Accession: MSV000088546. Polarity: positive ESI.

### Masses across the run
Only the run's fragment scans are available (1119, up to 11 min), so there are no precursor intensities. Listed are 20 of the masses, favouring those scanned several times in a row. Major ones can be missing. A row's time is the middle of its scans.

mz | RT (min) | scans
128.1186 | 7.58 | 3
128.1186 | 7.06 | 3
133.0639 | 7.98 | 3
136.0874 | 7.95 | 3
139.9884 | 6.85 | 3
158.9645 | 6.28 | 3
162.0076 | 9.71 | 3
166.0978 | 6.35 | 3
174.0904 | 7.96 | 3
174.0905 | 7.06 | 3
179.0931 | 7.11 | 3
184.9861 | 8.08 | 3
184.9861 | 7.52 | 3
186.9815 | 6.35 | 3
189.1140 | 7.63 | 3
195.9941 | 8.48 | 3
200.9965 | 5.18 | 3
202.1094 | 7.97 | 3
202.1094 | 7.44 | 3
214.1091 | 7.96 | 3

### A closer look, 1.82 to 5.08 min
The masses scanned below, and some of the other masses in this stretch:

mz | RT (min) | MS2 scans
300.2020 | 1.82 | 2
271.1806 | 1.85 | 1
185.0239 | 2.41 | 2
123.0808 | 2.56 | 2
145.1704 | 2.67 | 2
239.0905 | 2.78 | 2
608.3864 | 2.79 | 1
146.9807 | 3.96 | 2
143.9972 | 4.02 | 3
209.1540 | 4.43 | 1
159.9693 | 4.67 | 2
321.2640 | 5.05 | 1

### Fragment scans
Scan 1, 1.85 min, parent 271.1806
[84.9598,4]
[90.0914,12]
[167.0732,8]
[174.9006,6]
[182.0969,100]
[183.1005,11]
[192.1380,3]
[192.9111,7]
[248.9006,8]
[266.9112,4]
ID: Tentative formulas, best first: C17H23N2O+, score 0.80. The first would be C17H22N2O as [M+H]+. If C17H23N2O+: fragment formulas: 182.0969 C13H12N+, 90.0914 C4H12NO+.

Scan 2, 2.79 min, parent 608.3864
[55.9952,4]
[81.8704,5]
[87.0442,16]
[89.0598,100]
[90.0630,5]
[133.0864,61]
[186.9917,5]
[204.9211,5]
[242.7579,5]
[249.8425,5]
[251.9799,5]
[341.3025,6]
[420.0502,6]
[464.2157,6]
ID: [M+NH4]+ of C26H54O14; best candidate, uncertain: HO-PEG13-OH, OCCOCCOCCOCCOCCOCCOCCOCCOCCOCCOCCOCCOCCO. The call may need more than this one scan.
Peaks: 87.0442 C4H7O2+ | 89.0598 C4H9O2+ | 133.0864 C6H13O3+
Ranked candidates for C26H54O14 [M+NH4]+: HO-PEG13-OH, OCCOCCOCCOCCOCCOCCOCCOCCOCCOCCOCCOCCOCCO, p=52% | not listed, p=48%

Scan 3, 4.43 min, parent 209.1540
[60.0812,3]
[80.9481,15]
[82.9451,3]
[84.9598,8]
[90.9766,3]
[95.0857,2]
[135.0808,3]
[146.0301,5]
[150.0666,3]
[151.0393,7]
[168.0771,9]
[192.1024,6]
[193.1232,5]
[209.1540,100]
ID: Tentative composition C13H21O2+. A better scan would help confirm this.

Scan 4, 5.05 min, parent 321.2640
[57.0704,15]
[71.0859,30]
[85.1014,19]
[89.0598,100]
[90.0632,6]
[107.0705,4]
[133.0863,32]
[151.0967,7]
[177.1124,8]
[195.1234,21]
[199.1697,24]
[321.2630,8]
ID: [M+H]+ of C17H36O5; best candidate, uncertain: 2-[2-[2-(2-nonoxyethoxy)ethoxy]ethoxy]ethanol, CCCCCCCCCOCCOCCOCCOCCO. Class: Organooxygen compounds.
Peaks: 57.0704 C4H9+ | 71.0859 C5H11+ | 85.1014 C6H13+ | 151.0967 C6H15O4+ | 195.1234 C8H19O5+ | 321.2630 C17H37O5+ (precursor)
Ranked candidates for C17H36O5 [M+H]+: 2-[2-[2-(2-nonoxyethoxy)ethoxy]ethoxy]ethanol, CCCCCCCCCOCCOCCOCCOCCO, p=51% | 2-[2-[2-[2-(3-methyloctoxy)ethoxy]ethoxy]ethoxy]ethanol, CCCCCC(C)CCOCCOCCOCCOCCO, p=4% | not listed, p=45%

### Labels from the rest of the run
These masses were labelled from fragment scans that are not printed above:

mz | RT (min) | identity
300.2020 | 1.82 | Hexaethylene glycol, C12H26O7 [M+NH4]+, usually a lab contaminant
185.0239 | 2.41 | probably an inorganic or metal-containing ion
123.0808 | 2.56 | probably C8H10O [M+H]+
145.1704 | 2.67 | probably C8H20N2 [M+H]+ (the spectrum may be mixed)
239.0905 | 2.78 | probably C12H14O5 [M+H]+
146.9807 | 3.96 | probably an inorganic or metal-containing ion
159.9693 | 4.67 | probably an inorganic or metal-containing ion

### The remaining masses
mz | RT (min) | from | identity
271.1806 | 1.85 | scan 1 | unlabelled
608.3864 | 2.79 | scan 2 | tentatively HO-PEG13-OH, C26H54O14 [M+NH4]+, usually a lab contaminant
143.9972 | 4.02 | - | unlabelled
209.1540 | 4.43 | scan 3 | tentatively C13H21O2+
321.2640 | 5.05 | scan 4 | tentatively 2-[2-[2-(2-nonoxyethoxy)ethoxy]ethoxy]ethanol, C17H36O5 [M+H]+, usually a lab contaminant